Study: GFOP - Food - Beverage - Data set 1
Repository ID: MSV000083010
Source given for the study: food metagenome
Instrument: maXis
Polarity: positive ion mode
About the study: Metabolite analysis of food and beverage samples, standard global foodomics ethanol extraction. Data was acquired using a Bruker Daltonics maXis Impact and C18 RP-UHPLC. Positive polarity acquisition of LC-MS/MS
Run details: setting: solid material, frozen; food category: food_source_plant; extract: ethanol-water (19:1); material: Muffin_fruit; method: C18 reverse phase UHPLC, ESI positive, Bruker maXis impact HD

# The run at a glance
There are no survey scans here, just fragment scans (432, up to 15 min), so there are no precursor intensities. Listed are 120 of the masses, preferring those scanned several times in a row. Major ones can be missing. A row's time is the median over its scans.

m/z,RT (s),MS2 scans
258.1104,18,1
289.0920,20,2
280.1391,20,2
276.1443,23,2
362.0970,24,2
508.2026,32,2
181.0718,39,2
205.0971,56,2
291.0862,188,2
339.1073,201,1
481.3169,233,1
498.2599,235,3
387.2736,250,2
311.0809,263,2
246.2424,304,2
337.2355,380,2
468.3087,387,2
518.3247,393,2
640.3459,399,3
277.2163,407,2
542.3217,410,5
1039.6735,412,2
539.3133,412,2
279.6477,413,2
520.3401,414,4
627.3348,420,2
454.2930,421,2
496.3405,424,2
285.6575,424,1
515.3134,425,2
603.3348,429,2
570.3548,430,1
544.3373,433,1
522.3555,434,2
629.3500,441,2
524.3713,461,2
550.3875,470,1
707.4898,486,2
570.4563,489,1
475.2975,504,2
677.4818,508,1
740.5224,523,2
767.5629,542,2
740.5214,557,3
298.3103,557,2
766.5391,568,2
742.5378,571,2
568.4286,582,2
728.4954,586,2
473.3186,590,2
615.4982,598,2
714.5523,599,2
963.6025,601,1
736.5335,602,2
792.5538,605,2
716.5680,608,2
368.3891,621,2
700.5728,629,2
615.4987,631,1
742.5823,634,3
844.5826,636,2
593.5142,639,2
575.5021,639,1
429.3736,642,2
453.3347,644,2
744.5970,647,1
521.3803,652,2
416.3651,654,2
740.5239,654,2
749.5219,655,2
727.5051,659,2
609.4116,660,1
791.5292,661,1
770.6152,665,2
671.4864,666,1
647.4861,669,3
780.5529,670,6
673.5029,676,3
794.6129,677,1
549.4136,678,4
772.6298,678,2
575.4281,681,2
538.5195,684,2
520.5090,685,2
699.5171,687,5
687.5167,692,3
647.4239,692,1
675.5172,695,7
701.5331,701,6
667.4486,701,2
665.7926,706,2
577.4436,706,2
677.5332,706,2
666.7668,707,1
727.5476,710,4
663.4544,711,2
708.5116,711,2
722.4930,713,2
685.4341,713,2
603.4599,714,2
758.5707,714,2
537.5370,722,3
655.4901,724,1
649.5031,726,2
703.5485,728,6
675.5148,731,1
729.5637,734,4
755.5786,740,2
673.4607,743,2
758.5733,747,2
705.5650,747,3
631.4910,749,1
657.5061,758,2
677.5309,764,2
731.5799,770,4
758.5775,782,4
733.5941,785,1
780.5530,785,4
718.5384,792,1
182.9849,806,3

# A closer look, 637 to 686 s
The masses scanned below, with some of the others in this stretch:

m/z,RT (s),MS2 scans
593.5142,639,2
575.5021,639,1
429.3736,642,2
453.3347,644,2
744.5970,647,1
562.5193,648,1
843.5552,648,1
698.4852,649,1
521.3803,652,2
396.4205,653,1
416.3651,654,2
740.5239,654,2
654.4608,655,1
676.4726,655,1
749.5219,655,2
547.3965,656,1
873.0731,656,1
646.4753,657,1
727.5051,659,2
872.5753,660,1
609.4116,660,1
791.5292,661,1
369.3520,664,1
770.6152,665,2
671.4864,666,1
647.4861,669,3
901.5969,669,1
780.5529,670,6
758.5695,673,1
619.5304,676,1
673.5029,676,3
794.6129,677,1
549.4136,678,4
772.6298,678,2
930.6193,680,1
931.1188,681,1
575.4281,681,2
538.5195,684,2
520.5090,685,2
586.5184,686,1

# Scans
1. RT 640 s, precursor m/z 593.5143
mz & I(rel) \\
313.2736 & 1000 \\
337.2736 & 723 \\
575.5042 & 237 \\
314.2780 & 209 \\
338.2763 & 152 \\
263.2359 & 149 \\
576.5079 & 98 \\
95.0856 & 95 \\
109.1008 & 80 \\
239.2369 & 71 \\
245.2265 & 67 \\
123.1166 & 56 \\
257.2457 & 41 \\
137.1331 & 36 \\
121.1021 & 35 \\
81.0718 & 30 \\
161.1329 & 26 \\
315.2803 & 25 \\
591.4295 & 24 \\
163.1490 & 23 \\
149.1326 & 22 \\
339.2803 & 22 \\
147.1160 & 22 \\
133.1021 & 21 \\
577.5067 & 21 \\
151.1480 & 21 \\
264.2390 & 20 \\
Best ion formula, uncertain: C37H69O5+.
Peak assignments: 575.5042: C37H67O4+ (loss of H2O) | 337.2736: C21H37O3+ | 313.2736: C19H37O3+ | 263.2359: C18H31O+ | 245.2265: C18H29+ | 239.2369: C16H31O+ | 123.1166: C9H15+ | 109.1008: C8H13+ | 95.0856: C7H11+

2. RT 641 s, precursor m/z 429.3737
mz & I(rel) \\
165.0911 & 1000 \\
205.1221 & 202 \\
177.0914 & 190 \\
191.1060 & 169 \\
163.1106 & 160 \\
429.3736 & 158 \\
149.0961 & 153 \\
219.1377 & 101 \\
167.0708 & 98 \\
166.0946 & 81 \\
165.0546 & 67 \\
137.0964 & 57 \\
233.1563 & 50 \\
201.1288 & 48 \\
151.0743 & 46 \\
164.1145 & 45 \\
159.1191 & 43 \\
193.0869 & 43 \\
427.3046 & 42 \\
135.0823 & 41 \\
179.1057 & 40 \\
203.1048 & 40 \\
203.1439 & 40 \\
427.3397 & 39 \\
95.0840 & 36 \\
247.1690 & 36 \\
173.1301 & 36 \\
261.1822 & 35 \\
Best ion formula, uncertain: C29H49O2+.
Peak assignments: 429.3736: C29H49O2+ precursor | 219.1377: C14H19O2+ | 205.1221: C13H17O2+ | 191.1060: C12H15O2+ | 177.0914: C11H13O2+ | 165.0911: C10H13O2+ | 151.0743: C9H11O2+ | 149.0961: C10H13O+ | 137.0964: C9H13O+

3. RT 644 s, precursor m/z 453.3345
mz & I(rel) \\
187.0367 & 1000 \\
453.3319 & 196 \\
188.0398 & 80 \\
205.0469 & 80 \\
Best ion formula, uncertain: C28H46NaO3+.
Peak assignments: 453.3319: C28H46NaO3+ precursor | 187.0367: C9H8NaO3+
Candidates for C28H46O3 [M+Na]+, with the chance of each: Cc1c(O)cc2c(c1C=O)OC(C)(CCCC(C)CCCC(C)CCCC(C)C)CC2 (11%) | Cc1cc(O)c(C=O)c2c1OC(C)(CCCC(C)CCCC(C)CCCC(C)C)CC2 (10%) | CC(=O)c1c(O)ccc2c1OC(C)(CCCC(C)CCCC(C)CCCC(C)C)CC2 (6%) | CC(=O)c1cc2c(cc1O)OC(C)(CCCC(C)CCCC(C)CCCC(C)C)CC2 (4%) | something else (69%)

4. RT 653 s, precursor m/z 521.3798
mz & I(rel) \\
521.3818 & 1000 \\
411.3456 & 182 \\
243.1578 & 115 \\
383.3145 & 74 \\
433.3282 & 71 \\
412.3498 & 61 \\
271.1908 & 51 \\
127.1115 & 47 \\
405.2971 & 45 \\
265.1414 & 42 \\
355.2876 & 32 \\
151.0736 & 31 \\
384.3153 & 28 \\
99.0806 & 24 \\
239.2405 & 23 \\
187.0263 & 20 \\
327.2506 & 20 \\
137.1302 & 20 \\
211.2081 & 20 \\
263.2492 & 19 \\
Best ion formula, uncertain: C29H54NaO6+.
Peak assignments: 521.3818: C29H54NaO6+ precursor | 433.3282: C25H46NaO4+ (loss of C4H8O2) | 405.2971: C23H42NaO4+ | 327.2506: C17H36NaO4+ | 271.1908: C15H27O4+ | 265.1414: C13H22NaO4+ | 151.0736: C7H12NaO2+ | 127.1115: C8H15O+ | 99.0806: C6H11O+

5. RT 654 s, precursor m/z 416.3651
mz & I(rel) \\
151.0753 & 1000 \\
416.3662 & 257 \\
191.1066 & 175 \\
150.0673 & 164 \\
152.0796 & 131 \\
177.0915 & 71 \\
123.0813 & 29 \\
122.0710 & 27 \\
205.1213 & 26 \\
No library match. Ranked ion formulas (unconfirmed): C24H51NO2P+, score 0.15.

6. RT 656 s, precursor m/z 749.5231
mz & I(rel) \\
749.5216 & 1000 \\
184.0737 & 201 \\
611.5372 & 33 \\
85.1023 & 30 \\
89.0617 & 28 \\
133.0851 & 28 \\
Tentatively the lipid SM 37:7;O3 (C42H73N2O7P, [M+H]+).
Peak assignments: 749.5216: C42H74N2O7P+ precursor | 184.0737: C5H15NO4P+

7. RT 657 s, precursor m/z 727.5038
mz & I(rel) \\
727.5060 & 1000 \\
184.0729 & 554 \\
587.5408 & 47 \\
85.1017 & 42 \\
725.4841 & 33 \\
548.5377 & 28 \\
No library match. Ranked ion formulas (unconfirmed): C39H72N2O8P+, score 0.19. Small ions: 85.1017 C6H13+.

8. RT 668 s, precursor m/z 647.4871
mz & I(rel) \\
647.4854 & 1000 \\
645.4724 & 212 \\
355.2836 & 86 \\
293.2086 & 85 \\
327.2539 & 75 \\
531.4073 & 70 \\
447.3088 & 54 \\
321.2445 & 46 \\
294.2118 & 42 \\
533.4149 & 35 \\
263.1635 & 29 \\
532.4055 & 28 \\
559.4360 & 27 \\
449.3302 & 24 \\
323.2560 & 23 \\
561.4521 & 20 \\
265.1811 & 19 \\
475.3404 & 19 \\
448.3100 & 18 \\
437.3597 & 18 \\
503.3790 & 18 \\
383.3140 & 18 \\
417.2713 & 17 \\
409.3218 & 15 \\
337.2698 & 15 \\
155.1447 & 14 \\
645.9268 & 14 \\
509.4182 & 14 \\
Best ion formula, uncertain: C37H68NaO7+. This scan alone may not settle the call.

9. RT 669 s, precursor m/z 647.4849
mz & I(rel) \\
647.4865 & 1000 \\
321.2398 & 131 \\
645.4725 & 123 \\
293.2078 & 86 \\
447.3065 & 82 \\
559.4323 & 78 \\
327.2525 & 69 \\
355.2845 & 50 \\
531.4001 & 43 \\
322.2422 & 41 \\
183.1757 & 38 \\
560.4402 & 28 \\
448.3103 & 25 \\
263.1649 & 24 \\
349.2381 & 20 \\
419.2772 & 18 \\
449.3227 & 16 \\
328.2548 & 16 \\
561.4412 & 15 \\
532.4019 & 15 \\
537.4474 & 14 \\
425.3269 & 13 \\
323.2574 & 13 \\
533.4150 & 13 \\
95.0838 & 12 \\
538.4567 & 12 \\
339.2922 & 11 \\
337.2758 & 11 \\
Best ion formula, uncertain: C37H68NaO7+. This scan alone may not settle the call.
Peak assignments: 647.4865: C37H68NaO7+ precursor | 559.4323: C33H60NaO5+ (loss of C4H8O2) | 537.4474: C31H62NaO5+ | 531.4001: C31H56NaO5+ | 449.3227: C25H46NaO5+ | 447.3065: C25H44NaO5+ | 425.3269: C25H45O5+ | 419.2772: C23H40NaO5+ | 355.2845: C21H39O4+ | 349.2381: C21H33O4+ | 327.2525: C19H35O4+ | 323.2574: C20H35O3+ | 321.2398: C18H34NaO3+ | 293.2078: C16H30NaO3+ | 263.1649: C16H23O3+

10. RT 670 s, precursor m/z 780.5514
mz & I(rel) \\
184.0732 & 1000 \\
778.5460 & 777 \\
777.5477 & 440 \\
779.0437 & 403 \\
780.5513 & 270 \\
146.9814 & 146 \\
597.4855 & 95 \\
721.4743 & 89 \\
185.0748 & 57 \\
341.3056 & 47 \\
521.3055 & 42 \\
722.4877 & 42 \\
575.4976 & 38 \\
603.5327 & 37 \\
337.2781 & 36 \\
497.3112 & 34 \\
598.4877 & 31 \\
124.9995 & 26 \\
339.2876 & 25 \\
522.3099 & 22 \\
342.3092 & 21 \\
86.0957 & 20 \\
[M+H]+ of PC 36:5, C44H78NO8P. Some main peaks are unassigned, so the spectrum may be mixed.

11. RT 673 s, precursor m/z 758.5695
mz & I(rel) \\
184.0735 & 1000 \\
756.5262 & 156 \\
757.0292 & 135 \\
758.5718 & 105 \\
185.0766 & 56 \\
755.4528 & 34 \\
[M+H]+ of PC 34:2, C42H80NO8P (rule-based lipid annotation).
Peak assignments: 758.5718: C42H81NO8P+ precursor | 184.0735: C5H15NO4P+

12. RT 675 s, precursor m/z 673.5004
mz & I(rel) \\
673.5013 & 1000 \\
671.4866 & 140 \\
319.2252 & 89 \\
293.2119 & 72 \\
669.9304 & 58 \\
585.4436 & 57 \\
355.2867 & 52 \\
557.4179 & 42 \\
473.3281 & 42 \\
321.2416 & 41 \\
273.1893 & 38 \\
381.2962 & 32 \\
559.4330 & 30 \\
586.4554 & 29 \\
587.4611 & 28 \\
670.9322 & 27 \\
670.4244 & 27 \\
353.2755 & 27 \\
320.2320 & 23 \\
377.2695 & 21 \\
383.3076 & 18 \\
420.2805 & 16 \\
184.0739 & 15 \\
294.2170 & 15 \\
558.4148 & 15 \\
Best ion formula, uncertain: C39H70NaO7+. This scan alone may not settle the call.

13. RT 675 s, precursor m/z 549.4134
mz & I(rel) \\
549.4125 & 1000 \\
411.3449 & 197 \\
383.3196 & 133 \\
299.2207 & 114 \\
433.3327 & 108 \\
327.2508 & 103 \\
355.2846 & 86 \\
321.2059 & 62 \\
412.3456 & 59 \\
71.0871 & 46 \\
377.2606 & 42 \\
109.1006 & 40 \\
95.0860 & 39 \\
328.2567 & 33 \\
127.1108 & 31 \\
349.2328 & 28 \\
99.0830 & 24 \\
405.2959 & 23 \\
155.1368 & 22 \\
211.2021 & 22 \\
Best ion formula, uncertain: C31H58NaO6+.
Peak assignments: 549.4125: C31H58NaO6+ precursor | 411.3449: C23H48NaO4+ | 405.2959: C23H42NaO4+ | 355.2846: C21H39O4+ | 327.2508: C17H36NaO4+ | 299.2207: C17H31O4+ | 127.1108: C8H15O+ | 109.1006: C8H13+ | 95.0860: C7H11+

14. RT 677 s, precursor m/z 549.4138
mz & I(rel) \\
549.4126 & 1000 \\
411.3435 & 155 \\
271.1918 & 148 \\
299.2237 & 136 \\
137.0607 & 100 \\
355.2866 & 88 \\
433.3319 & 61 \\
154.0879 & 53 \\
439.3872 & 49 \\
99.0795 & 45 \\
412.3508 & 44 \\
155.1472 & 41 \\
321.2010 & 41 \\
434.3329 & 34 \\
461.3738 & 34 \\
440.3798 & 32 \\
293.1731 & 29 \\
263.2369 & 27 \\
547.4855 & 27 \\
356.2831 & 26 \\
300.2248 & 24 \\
Best ion formula, uncertain: C31H58NaO6+. This scan alone may not settle the call.

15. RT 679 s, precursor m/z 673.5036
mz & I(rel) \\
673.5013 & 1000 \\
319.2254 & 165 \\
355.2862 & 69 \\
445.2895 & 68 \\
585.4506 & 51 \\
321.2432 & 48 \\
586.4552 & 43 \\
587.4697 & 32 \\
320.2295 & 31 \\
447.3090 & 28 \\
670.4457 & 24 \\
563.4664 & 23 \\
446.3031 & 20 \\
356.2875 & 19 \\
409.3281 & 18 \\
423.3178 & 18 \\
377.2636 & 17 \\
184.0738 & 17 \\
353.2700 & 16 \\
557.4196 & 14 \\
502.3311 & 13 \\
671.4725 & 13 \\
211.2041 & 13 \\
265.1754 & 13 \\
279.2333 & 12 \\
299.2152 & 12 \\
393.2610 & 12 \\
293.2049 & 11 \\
Best ion formula, uncertain: C39H70NaO7+. This scan alone may not settle the call.
Peak assignments: 673.5013: C39H70NaO7+ precursor | 586.4552: C35H63NaO5+• | 409.3281: C23H46NaO4+ | 393.2610: C21H38NaO5+ | 321.2432: C20H33O3+

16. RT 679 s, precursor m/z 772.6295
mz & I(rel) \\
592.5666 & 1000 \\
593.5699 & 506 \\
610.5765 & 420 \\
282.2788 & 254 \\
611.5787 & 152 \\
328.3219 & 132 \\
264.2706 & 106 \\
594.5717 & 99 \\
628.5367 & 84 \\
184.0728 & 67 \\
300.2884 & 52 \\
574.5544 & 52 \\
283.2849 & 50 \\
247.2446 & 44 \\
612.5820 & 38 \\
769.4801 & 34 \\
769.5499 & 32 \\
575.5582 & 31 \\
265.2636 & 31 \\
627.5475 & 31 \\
Ion C44H86NO9+, likely [M+H]+ of C44H85NO9; structure open.
Peak assignments: 610.5765: C38H76NO4+ | 592.5666: C38H74NO3+ | 574.5544: C38H72NO2+ | 328.3219: C20H42NO2+ | 300.2884: C18H38NO2+ | 282.2788: C18H36NO+

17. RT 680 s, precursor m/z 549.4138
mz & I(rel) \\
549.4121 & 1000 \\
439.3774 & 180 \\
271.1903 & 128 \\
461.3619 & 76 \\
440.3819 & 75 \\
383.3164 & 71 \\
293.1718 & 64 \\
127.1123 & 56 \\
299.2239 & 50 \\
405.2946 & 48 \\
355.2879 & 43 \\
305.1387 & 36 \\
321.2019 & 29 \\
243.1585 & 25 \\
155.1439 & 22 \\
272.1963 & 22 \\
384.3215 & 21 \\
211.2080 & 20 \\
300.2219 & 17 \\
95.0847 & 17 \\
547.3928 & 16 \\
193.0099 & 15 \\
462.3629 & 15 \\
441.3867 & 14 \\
Best ion formula, uncertain: C31H58NaO6+.
Peak assignments: 549.4121: C31H58NaO6+ precursor | 461.3619: C29H49O4+ | 439.3774: C27H51O4+ | 383.3164: C23H43O4+ | 293.1718: C15H26NaO4+ | 271.1903: C15H27O4+ | 243.1585: C13H23O4+ | 155.1439: C10H19O+ | 127.1123: C8H15O+ | 95.0847: C7H11+

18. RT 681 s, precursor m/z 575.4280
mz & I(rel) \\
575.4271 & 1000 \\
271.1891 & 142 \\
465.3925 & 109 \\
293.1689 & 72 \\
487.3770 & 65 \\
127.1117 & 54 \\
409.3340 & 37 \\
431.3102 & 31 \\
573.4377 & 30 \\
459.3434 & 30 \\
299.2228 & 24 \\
Ion C33H60NaO6+, likely [M+Na]+ of C33H60O6; structure open.
Peak assignments: 575.4271: C33H60NaO6+ precursor | 459.3434: C27H48NaO4+ | 271.1891: C15H27O4+ | 127.1117: C8H15O+

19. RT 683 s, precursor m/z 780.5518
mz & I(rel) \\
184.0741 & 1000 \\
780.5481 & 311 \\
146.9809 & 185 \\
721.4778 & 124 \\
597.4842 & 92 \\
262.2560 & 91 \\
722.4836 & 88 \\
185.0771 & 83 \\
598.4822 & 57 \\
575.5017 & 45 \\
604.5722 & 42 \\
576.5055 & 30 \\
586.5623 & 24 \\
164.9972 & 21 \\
Comes out with scan 11, and the two masses fit one molecule, C42H80NO8P, as [M+H]+ there and [M+Na]+ here. That would make the ion C42H80NNaO8P+.
Peak assignments: 780.5481: C42H80NNaO8P+ precursor | 721.4778: C39H71NaO8P+ (loss of C3H9N) | 146.9809: C2H5NaO4P+

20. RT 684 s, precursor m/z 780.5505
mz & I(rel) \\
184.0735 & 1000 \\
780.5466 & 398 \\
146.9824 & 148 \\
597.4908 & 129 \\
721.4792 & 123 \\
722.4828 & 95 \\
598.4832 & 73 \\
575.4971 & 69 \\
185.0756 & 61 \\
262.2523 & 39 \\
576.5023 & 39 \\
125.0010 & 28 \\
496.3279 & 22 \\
Elutes with scan 11, and together they fit one molecule, C42H80NO8P, as [M+H]+ there and [M+Na]+ here. That would make the ion C42H80NNaO8P+.
Peak assignments: 780.5466: C42H80NNaO8P+ precursor | 721.4792: C39H71NaO8P+ (loss of C3H9N) | 146.9824: C2H5NaO4P+

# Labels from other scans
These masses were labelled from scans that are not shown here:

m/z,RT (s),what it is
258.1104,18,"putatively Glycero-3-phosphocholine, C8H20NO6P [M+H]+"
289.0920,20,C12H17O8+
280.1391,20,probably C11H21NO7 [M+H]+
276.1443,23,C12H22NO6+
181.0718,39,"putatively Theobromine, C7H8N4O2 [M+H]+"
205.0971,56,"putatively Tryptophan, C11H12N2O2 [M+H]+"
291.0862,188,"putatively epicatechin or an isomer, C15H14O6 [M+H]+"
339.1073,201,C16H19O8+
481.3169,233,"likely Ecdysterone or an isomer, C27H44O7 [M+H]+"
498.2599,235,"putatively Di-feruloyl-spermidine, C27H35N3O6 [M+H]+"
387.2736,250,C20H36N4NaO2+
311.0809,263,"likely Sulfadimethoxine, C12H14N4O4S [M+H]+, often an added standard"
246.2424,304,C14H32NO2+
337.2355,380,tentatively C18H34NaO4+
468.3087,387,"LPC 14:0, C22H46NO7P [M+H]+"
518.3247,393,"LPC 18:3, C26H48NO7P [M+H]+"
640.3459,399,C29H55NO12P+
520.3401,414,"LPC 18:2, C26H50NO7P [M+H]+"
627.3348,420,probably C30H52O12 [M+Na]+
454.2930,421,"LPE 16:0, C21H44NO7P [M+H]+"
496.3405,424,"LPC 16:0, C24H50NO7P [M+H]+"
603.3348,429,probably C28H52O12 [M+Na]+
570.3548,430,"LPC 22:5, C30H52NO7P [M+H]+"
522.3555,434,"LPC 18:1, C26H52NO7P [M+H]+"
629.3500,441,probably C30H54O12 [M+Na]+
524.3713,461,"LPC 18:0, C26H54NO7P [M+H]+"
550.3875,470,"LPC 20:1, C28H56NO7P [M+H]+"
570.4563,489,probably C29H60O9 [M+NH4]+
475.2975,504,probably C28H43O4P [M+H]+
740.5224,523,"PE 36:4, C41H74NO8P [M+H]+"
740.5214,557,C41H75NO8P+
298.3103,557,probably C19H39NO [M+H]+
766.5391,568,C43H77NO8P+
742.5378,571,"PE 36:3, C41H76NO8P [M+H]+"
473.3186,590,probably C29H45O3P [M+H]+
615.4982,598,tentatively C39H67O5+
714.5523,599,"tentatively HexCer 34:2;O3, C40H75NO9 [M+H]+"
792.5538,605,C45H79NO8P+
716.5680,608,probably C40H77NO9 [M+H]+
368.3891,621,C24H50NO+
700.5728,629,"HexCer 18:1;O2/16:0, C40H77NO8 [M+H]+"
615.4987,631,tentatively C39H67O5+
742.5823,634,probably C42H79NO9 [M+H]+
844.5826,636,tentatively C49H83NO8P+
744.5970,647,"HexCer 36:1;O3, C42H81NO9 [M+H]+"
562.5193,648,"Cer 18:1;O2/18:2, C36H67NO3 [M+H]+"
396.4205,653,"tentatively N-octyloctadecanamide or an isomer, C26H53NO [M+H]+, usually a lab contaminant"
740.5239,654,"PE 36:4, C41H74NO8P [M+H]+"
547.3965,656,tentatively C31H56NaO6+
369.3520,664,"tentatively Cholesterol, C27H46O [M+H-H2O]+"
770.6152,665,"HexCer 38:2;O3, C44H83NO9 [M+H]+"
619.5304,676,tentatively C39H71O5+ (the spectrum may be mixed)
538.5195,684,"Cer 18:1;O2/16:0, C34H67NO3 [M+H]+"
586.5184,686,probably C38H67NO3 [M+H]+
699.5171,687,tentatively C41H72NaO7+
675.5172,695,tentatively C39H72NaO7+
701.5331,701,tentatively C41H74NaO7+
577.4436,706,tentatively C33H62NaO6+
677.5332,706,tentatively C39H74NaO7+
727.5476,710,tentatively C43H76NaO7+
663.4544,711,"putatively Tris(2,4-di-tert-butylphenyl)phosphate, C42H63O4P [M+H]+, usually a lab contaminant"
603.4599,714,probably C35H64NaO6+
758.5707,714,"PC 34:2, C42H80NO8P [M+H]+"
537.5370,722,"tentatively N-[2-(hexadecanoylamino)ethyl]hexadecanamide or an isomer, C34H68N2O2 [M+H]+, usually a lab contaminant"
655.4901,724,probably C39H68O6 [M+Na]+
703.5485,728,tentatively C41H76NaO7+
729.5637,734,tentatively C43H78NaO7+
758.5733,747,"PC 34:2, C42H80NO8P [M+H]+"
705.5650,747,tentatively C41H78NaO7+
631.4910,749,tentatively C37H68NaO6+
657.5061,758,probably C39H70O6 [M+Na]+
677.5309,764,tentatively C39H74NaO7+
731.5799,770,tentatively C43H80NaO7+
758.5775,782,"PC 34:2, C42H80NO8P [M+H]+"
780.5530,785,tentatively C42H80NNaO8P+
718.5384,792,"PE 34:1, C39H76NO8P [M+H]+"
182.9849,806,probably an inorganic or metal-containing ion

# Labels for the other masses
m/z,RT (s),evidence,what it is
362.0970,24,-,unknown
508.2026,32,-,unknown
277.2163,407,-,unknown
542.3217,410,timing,probably [M+Na]+ of the molecule that gives 520.3401 (LPC 18:2)
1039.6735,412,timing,probably [2M+H]+ of the molecule that gives 520.3401 (LPC 18:2)
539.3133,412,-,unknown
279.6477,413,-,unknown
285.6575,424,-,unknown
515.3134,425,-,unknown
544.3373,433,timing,probably [M+Na]+ of the molecule that gives 522.3555 (LPC 18:1)
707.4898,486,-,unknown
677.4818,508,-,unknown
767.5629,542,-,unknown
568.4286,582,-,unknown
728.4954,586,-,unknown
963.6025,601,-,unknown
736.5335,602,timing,probably [M+Na]+ of the molecule that gives 714.5523 (tentatively HexCer 34:2;O3)
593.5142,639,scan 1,tentatively C37H69O5+
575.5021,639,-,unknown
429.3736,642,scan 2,tentatively C29H49O2+
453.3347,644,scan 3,tentatively C28H46NaO3+
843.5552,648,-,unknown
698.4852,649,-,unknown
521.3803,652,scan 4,tentatively C29H54NaO6+
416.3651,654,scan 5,unknown
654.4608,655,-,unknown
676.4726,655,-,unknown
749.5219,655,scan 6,"tentatively SM 37:7;O3, C42H73N2O7P [M+H]+"
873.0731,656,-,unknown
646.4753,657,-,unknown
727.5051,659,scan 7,unknown
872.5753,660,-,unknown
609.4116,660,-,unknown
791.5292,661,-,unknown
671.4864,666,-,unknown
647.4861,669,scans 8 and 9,tentatively C37H68NaO7+
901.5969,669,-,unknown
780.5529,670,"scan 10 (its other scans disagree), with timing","likely PC 36:5, C44H78NO8P [M+H]+ (the spectrum may be mixed), though it may just be [M+Na]+ of the molecule that gives 758.5695 (PC 34:2)"
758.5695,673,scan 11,"PC 34:2, C42H80NO8P [M+H]+"
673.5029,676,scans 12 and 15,tentatively C39H70NaO7+
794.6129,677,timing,probably [M+Na]+ of the molecule that gives 772.6298 (C44H85NO9)
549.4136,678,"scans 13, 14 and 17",tentatively C31H58NaO6+
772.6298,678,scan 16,probably C44H85NO9 [M+H]+
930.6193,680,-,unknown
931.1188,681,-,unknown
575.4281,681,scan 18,probably C33H60O6 [M+Na]+
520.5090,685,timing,probably [M+H-H2O]+ of the molecule that gives 538.5195 (Cer 18:1;O2/16:0)
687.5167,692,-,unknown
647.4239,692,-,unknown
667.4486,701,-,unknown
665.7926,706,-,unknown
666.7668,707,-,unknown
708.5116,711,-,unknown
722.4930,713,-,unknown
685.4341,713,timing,"probably [M+Na]+ of the molecule that gives 663.4544 (putatively Tris(2,4-di-tert-butylphenyl)phosphate), usually a lab contaminant"
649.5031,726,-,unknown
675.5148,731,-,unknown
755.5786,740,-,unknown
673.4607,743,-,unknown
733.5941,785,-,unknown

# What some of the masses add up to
- At 414 s, 3 masses probably come from one molecule, LPC 18:2 (C26H50NO7P): 520.3401 [M+H]+, 542.3217 [M+Na]+ and 1039.6735 [2M+H]+.
- At 434 s, 2 masses probably come from one molecule, LPC 18:1 (C26H52NO7P): 522.3555 [M+H]+ and 544.3373 [M+Na]+.
- At 599 s, 2 masses probably come from one molecule, tentatively HexCer 34:2;O3 (C40H75NO9): 714.5523 [M+H]+ and 736.5335 [M+Na]+.
- At 678 s, 2 masses probably come from one molecule, C44H85NO9: 772.6298 [M+H]+ and 794.6129 [M+Na]+.
- At 684 s, 2 masses probably come from one molecule, Cer 18:1;O2/16:0 (C34H67NO3): 538.5195 [M+H]+ and 520.5090 [M+H-H2O]+.
- At 711 s, 2 masses probably come from one molecule, putatively Tris(2,4-di-tert-butylphenyl)phosphate (C42H63O4P), usually a lab contaminant: 663.4544 [M+H]+ and 685.4341 [M+Na]+.